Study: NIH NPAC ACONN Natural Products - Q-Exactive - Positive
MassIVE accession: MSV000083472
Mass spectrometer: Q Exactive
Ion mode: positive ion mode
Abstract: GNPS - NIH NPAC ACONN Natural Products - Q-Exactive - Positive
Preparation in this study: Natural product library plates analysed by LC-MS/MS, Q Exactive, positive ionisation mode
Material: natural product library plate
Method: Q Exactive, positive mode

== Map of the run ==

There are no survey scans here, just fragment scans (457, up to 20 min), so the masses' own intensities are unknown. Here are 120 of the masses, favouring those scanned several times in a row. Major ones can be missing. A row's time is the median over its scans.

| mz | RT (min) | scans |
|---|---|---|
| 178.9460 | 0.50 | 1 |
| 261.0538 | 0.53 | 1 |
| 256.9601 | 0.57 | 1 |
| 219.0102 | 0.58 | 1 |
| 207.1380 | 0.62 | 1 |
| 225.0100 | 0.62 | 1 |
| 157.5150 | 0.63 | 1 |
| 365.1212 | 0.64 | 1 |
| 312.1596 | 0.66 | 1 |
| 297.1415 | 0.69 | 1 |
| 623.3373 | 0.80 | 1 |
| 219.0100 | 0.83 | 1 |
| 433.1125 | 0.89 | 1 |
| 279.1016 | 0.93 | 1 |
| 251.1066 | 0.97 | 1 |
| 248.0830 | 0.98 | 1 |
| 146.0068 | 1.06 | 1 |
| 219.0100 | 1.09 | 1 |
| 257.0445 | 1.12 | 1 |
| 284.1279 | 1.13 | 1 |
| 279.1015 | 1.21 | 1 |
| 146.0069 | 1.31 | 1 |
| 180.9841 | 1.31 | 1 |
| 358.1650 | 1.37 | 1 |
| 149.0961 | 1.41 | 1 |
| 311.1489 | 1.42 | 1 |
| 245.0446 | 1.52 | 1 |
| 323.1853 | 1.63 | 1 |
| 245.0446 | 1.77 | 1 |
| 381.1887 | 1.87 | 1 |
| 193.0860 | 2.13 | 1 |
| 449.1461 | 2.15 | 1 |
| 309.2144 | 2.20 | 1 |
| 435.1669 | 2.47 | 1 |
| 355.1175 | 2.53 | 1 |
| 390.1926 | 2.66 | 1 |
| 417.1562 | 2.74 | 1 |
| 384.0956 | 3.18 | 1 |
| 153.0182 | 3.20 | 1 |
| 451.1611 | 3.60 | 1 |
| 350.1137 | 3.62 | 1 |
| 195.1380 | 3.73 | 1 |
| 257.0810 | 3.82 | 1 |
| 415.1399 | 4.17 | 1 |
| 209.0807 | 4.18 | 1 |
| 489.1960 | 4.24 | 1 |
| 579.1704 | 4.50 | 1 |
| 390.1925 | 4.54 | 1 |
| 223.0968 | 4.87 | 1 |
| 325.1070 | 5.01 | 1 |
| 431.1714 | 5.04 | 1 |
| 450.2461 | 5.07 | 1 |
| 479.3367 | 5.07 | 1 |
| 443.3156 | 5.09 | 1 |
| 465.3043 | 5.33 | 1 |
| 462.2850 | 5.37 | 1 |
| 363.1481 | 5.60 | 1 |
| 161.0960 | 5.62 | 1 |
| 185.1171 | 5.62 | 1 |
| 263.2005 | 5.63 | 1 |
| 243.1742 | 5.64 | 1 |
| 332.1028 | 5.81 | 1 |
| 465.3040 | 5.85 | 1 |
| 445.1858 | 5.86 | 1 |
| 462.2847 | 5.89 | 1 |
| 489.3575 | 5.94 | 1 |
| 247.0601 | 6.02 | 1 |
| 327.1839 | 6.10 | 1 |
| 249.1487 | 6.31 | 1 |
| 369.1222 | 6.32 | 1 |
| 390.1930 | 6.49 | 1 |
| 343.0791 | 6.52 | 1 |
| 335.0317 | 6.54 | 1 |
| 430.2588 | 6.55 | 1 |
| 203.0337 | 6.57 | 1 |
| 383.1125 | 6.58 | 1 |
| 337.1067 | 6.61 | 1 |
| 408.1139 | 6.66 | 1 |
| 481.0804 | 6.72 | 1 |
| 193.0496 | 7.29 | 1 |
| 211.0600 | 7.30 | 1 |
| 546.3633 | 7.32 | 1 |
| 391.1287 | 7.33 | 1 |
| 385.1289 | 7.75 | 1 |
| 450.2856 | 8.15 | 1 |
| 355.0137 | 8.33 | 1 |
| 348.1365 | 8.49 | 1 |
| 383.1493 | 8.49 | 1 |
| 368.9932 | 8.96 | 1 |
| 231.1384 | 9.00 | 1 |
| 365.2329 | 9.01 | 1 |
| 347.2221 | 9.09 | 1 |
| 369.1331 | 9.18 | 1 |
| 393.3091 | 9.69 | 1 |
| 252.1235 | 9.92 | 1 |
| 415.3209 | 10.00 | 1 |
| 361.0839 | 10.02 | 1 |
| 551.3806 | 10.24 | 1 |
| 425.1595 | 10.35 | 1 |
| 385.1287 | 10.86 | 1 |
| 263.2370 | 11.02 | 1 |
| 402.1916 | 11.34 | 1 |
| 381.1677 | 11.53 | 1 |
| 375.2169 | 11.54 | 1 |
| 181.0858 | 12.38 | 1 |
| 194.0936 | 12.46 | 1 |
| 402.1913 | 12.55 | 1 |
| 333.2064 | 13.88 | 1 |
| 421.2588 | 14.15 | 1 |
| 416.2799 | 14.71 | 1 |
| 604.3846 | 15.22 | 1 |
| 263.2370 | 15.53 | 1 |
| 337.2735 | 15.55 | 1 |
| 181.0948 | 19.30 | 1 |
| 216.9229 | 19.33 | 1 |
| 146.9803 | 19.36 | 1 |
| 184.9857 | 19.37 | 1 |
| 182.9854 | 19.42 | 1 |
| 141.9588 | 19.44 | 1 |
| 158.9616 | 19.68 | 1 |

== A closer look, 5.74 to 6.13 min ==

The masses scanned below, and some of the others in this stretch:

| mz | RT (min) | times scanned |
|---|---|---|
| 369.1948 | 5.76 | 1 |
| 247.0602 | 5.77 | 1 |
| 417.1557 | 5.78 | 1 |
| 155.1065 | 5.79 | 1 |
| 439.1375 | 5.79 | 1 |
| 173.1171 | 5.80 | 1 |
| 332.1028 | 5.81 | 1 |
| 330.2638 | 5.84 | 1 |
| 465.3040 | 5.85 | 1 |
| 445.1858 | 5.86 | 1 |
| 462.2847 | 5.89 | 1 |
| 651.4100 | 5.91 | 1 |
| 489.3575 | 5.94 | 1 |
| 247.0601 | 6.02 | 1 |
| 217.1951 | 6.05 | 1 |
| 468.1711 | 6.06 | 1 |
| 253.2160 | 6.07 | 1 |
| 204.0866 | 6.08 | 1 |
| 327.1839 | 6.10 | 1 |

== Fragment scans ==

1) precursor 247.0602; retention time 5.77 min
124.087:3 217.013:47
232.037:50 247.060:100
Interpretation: [M+H]+ of C13H10O5, probably Isopimpinellin, COc1c2ccoc2c(OC)c2oc(=O)ccc12. Confidence 0.75. Likely class: Coumarins and derivatives.
Assigned peaks: m/z 232.037 C12H8O5+•; m/z 247.060 precursor
Candidates for C13H10O5 [M+H]+, with the chance of each: Isopimpinellin, COc1c2ccoc2c(OC)c2oc(=O)ccc12, p=0.75; 3,4-dimethoxyfuro[3,2-g]chromen-7-one, COc1coc2cc3oc(=O)ccc3c(OC)c12, p=0.03; 4,9-dimethoxyfuro[3,2-g]chromen-5-one, COc1c2occc2c(OC)c2c(=O)ccoc12, p=0.03; something else, p=0.19

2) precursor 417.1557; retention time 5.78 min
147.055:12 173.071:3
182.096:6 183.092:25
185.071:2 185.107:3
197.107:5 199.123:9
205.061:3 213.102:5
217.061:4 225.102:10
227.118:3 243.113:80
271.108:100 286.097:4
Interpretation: Ion formula C23H21N4O4+; adduct and structure open. Confidence 0.98. Likely class: Diazanaphthalenes.
Assigned peaks: m/z 147.055 C8H7N2O+; m/z 182.096 C13H12N+; m/z 183.092 C12H11N2+; m/z 197.107 C13H13N2+; m/z 199.123 C13H15N2+; m/z 213.102 C13H13N2O+; m/z 225.102 C14H13N2O+; m/z 243.113 C14H15N2O2+; m/z 271.108 C15H15N2O3+

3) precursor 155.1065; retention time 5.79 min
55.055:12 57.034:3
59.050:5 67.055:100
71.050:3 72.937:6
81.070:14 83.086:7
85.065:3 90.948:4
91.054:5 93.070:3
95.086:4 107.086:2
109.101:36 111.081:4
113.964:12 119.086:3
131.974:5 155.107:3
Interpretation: Ion formula C9H15O2+; adduct and structure open. Confidence 1.00.
Assigned peaks: m/z 55.055 C4H7+; m/z 59.050 C3H7O+ (loss of C6H8O); m/z 67.055 C5H7+ (loss of C4H8O2); m/z 81.070 C6H9+ (loss of C3H6O2); m/z 83.086 C6H11+ (loss of C3H4O2); m/z 91.054 C7H7+; m/z 109.101 C8H13+ (loss of CH2O2); m/z 155.107 precursor

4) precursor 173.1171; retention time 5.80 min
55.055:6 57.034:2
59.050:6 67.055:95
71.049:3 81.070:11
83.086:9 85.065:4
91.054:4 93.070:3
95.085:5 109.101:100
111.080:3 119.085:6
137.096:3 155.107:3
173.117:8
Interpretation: Ion formula C9H17O3+; adduct and structure open. Confidence 1.00.
Assigned peaks: m/z 55.055 C4H7+; m/z 59.050 C3H7O+; m/z 67.055 C5H7+; m/z 81.070 C6H9+ (loss of C3H8O3); m/z 83.086 C6H11+ (loss of C3H6O3); m/z 91.054 C7H7+; m/z 95.085 C7H11+ (loss of C2H6O3); m/z 109.101 C8H13+ (loss of CH2O2 + H2O); m/z 119.085 C9H11+ (loss of 3 H2O); m/z 173.117 precursor

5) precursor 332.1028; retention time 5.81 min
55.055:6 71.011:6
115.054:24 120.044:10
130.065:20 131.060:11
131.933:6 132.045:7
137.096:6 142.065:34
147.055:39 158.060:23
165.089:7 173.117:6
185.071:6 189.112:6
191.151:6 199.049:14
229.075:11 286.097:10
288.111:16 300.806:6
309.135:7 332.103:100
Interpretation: Likely formula C19H13N3O3 ([M+H]+, ion C19H14N3O3+). Confidence 0.73.
Assigned peaks: m/z 115.054 C9H7+; m/z 120.044 C7H6NO+; m/z 130.065 C9H8N+; m/z 131.060 C8H7N2+; m/z 132.045 C8H6NO+; m/z 142.065 C10H8N+; m/z 147.055 C8H7N2O+; m/z 158.060 C10H8NO+; m/z 185.071 C11H9N2O+; m/z 286.097 C18H12N3O+ (loss of CH2O2); m/z 332.103 precursor

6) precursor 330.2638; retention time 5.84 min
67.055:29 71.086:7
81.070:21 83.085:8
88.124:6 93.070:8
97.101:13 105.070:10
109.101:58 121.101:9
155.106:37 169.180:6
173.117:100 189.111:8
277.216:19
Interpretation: Likely formula C18H32O4 ([M+NH4]+, ion C18H36NO4+). Confidence 0.85.
Assigned peaks: m/z 67.055 C5H7+; m/z 71.086 C5H11+; m/z 81.070 C6H9+; m/z 83.085 C6H11+; m/z 93.070 C7H9+; m/z 97.101 C7H13+; m/z 105.070 C8H9+; m/z 109.101 C8H13+; m/z 121.101 C9H13+; m/z 155.106 C9H15O2+; m/z 173.117 C9H17O3+; m/z 189.111 C9H17O4+; m/z 277.216 C18H29O2+ (loss of 2 H2O + NH3)

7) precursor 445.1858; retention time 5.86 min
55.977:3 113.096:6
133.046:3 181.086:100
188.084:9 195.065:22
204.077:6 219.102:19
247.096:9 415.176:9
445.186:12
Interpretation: Ion formula C24H29O8+; adduct and structure open. Confidence 0.96.
Assigned peaks: m/z 113.096 C7H13O+; m/z 181.086 C10H13O3+; m/z 195.065 C10H11O4+; m/z 219.102 C13H15O3+; m/z 247.096 C14H15O4+; m/z 415.176 C23H27O7+ (loss of CH2O); m/z 445.186 precursor

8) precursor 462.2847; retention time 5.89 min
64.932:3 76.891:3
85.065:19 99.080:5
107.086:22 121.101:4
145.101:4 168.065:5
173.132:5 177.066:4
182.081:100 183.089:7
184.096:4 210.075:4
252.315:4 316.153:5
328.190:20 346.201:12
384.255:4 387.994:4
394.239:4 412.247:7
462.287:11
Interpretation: Likely formula C26H39NO6 ([M+H]+, ion C26H40NO6+). Confidence 0.93. Likely class: Prenol lipids.
Assigned peaks: m/z 85.065 C5H9O+; m/z 99.080 C6H11O+; m/z 107.086 C8H11+; m/z 145.101 C11H13+; m/z 168.065 C8H10NO3+; m/z 173.132 C13H17+; m/z 182.081 C9H12NO3+; m/z 184.096 C9H14NO3+; m/z 328.190 C20H26NO3+; m/z 346.201 C20H28NO4+; m/z 394.239 C25H32NO3+; m/z 412.247 C25H34NO4+; m/z 462.287 precursor

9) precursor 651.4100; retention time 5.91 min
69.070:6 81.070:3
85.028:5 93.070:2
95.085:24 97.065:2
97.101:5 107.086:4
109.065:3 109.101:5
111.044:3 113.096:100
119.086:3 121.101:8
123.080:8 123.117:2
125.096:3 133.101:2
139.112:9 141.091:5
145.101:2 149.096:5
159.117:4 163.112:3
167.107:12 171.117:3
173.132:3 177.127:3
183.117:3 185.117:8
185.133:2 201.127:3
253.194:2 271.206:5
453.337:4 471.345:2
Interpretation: Ion formula C36H59O10+; adduct and structure open. Confidence 0.97. Likely class: Steroids and steroid derivatives.
Assigned peaks: m/z 69.070 C5H9+; m/z 85.028 C4H5O2+; m/z 95.085 C7H11+; m/z 97.101 C7H13+; m/z 107.086 C8H11+; m/z 109.101 C8H13+; m/z 113.096 C7H13O+; m/z 121.101 C9H13+; m/z 123.080 C8H11O+; m/z 139.112 C9H15O+; m/z 141.091 C8H13O2+; m/z 149.096 C10H13O+; m/z 167.107 C10H15O2+; m/z 185.117 C10H17O3+; m/z 271.206 C19H27O+
Candidates for C36H60O11 [M+H-H2O]+, with the chance of each: CC(C)(O)CCC(=O)C(C)(O)C1C(O)CC2(C)C3CC=C4C(CC(OC5OC(CO)C(O)C(O)C5O)C(O)C4(C)C)C3(C)CCC12C, p=0.10; something else, p=0.90

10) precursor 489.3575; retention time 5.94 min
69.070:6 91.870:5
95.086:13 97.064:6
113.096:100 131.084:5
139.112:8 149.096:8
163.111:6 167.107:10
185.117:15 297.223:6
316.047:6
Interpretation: Ion formula C30H49O5+; adduct and structure open. Confidence 1.00. Likely class: Steroids and steroid derivatives.
Assigned peaks: m/z 69.070 C5H9+; m/z 95.086 C7H11+; m/z 97.064 C6H9O+; m/z 113.096 C7H13O+; m/z 139.112 C9H15O+; m/z 149.096 C10H13O+; m/z 163.111 C11H15O+; m/z 167.107 C10H15O2+; m/z 185.117 C10H17O3+

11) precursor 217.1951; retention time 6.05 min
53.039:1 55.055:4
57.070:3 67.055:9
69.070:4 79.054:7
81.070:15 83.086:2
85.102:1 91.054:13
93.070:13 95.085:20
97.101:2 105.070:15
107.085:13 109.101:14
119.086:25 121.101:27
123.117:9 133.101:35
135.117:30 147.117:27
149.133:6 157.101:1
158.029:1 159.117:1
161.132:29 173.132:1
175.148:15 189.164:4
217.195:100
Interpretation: Ion formula C16H25+; adduct and structure open. Confidence 1.00.
Assigned peaks: m/z 55.055 C4H7+; m/z 57.070 C4H9+; m/z 67.055 C5H7+; m/z 69.070 C5H9+; m/z 79.054 C6H7+; m/z 81.070 C6H9+; m/z 83.086 C6H11+; m/z 91.054 C7H7+; m/z 93.070 C7H9+; m/z 95.085 C7H11+; m/z 97.101 C7H13+; m/z 105.070 C8H9+; m/z 107.085 C8H11+; m/z 109.101 C8H13+; m/z 119.086 C9H11+ (loss of C7H14); m/z 121.101 C9H13+ (loss of C7H12); m/z 123.117 C9H15+ (loss of C7H10); m/z 133.101 C10H13+ (loss of C6H12); m/z 135.117 C10H15+ (loss of C6H10); m/z 147.117 C11H15+ (loss of C5H10); m/z 149.133 C11H17+ (loss of C5H8); m/z 161.132 C12H17+ (loss of C4H8); m/z 175.148 C13H19+ (loss of C3H6); m/z 189.164 C14H21+ (loss of C2H4); m/z 217.195 precursor

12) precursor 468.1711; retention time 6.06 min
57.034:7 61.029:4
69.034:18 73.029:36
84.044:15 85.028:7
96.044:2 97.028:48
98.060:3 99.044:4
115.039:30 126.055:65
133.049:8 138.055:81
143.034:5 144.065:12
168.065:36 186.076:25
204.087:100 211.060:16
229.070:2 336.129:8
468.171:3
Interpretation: Ion formula C18H30NO13+; adduct and structure open. Confidence 0.97. Likely class: Organooxygen compounds.
Assigned peaks: m/z 57.034 C3H5O+; m/z 61.029 C2H5O2+; m/z 69.034 C4H5O+; m/z 73.029 C3H5O2+; m/z 84.044 C4H6NO+; m/z 85.028 C4H5O2+; m/z 97.028 C5H5O2+; m/z 115.039 C5H7O3+; m/z 126.055 C6H8NO2+; m/z 133.049 C5H9O4+; m/z 138.055 C7H8NO2+; m/z 143.034 C6H7O4+; m/z 144.065 C6H10NO3+; m/z 168.065 C8H10NO3+; m/z 186.076 C8H12NO4+; m/z 204.087 C8H14NO5+; m/z 211.060 C10H11O5+; m/z 336.129 C13H22NO9+; m/z 468.171 precursor

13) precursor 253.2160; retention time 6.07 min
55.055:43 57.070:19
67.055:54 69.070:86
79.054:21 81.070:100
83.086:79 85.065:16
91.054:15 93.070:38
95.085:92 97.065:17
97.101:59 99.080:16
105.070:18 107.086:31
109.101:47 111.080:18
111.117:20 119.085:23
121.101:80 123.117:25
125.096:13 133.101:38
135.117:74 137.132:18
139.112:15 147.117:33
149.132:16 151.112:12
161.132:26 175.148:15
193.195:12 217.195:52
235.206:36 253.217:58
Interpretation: Ion formula C16H29O2+; adduct and structure open. Confidence 1.00. Likely class: Fatty Acyls.
Assigned peaks: m/z 55.055 C4H7+; m/z 57.070 C4H9+; m/z 67.055 C5H7+; m/z 69.070 C5H9+; m/z 79.054 C6H7+; m/z 81.070 C6H9+; m/z 83.086 C6H11+; m/z 85.065 C5H9O+; m/z 91.054 C7H7+; m/z 93.070 C7H9+; m/z 95.085 C7H11+; m/z 97.065 C6H9O+; m/z 97.101 C7H13+; m/z 99.080 C6H11O+; m/z 105.070 C8H9+; m/z 107.086 C8H11+; m/z 109.101 C8H13+; m/z 111.080 C7H11O+; m/z 111.117 C8H15+; m/z 119.085 C9H11+; m/z 121.101 C9H13+; m/z 123.117 C9H15+; m/z 125.096 C8H13O+; m/z 133.101 C10H13+; m/z 135.117 C10H15+; m/z 137.132 C10H17+; m/z 139.112 C9H15O+; m/z 149.132 C11H17+; m/z 151.112 C10H15O+; m/z 175.148 C13H19+; m/z 193.195 C14H25+ (loss of C2H4O2); m/z 217.195 C16H25+ (loss of 2 H2O); m/z 235.206 C16H27O+ (loss of H2O); m/z 253.217 precursor

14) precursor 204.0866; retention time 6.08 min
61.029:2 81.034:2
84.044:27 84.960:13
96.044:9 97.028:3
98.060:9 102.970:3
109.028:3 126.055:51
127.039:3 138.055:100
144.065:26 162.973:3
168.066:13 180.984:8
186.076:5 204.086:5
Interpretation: Ion formula C8H14NO5+; adduct and structure open. Confidence 1.00. Likely class: Organooxygen compounds.
Assigned peaks: m/z 84.044 C4H6NO+; m/z 96.044 C5H6NO+; m/z 98.060 C5H8NO+; m/z 126.055 C6H8NO2+ (loss of C2H6O3); m/z 138.055 C7H8NO2+; m/z 144.065 C6H10NO3+ (loss of C2H4O2); m/z 168.066 C8H10NO3+ (loss of 2 H2O); m/z 186.076 C8H12NO4+ (loss of H2O); m/z 204.086 precursor

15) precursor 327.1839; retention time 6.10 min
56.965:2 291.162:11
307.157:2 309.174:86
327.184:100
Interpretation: Neutral losses: H2O to 309.174, 2 H2O to 291.162. Ranked ion formulas (unconfirmed): C16H28N2O3P+ 0.19; C14H31O6S+ 0.14. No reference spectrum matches.

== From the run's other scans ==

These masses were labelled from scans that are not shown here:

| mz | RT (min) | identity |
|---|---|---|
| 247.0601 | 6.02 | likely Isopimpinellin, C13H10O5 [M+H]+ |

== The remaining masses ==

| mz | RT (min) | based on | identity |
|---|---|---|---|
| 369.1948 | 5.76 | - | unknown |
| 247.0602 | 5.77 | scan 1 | likely Isopimpinellin, C13H10O5 [M+H]+ |
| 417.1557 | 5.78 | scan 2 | C23H21N4O4+ |
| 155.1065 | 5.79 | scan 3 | C9H15O2+ |
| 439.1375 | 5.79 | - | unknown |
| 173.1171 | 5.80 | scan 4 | C9H17O3+ |
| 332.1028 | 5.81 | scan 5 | probably C19H13N3O3 [M+H]+ |
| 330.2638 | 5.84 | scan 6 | probably C18H32O4 [M+NH4]+ |
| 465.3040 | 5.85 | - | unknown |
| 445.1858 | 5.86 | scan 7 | C24H29O8+ |
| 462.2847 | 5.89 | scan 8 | probably C26H39NO6 [M+H]+ |
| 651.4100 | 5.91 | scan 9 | C36H59O10+ |
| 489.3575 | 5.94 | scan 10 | C30H49O5+ |
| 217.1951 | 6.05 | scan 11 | C16H25+ |
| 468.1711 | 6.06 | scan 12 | C18H30NO13+ |
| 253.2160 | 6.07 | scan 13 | C16H29O2+ |
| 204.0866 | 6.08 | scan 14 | C8H14NO5+ |
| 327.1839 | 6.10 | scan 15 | unknown |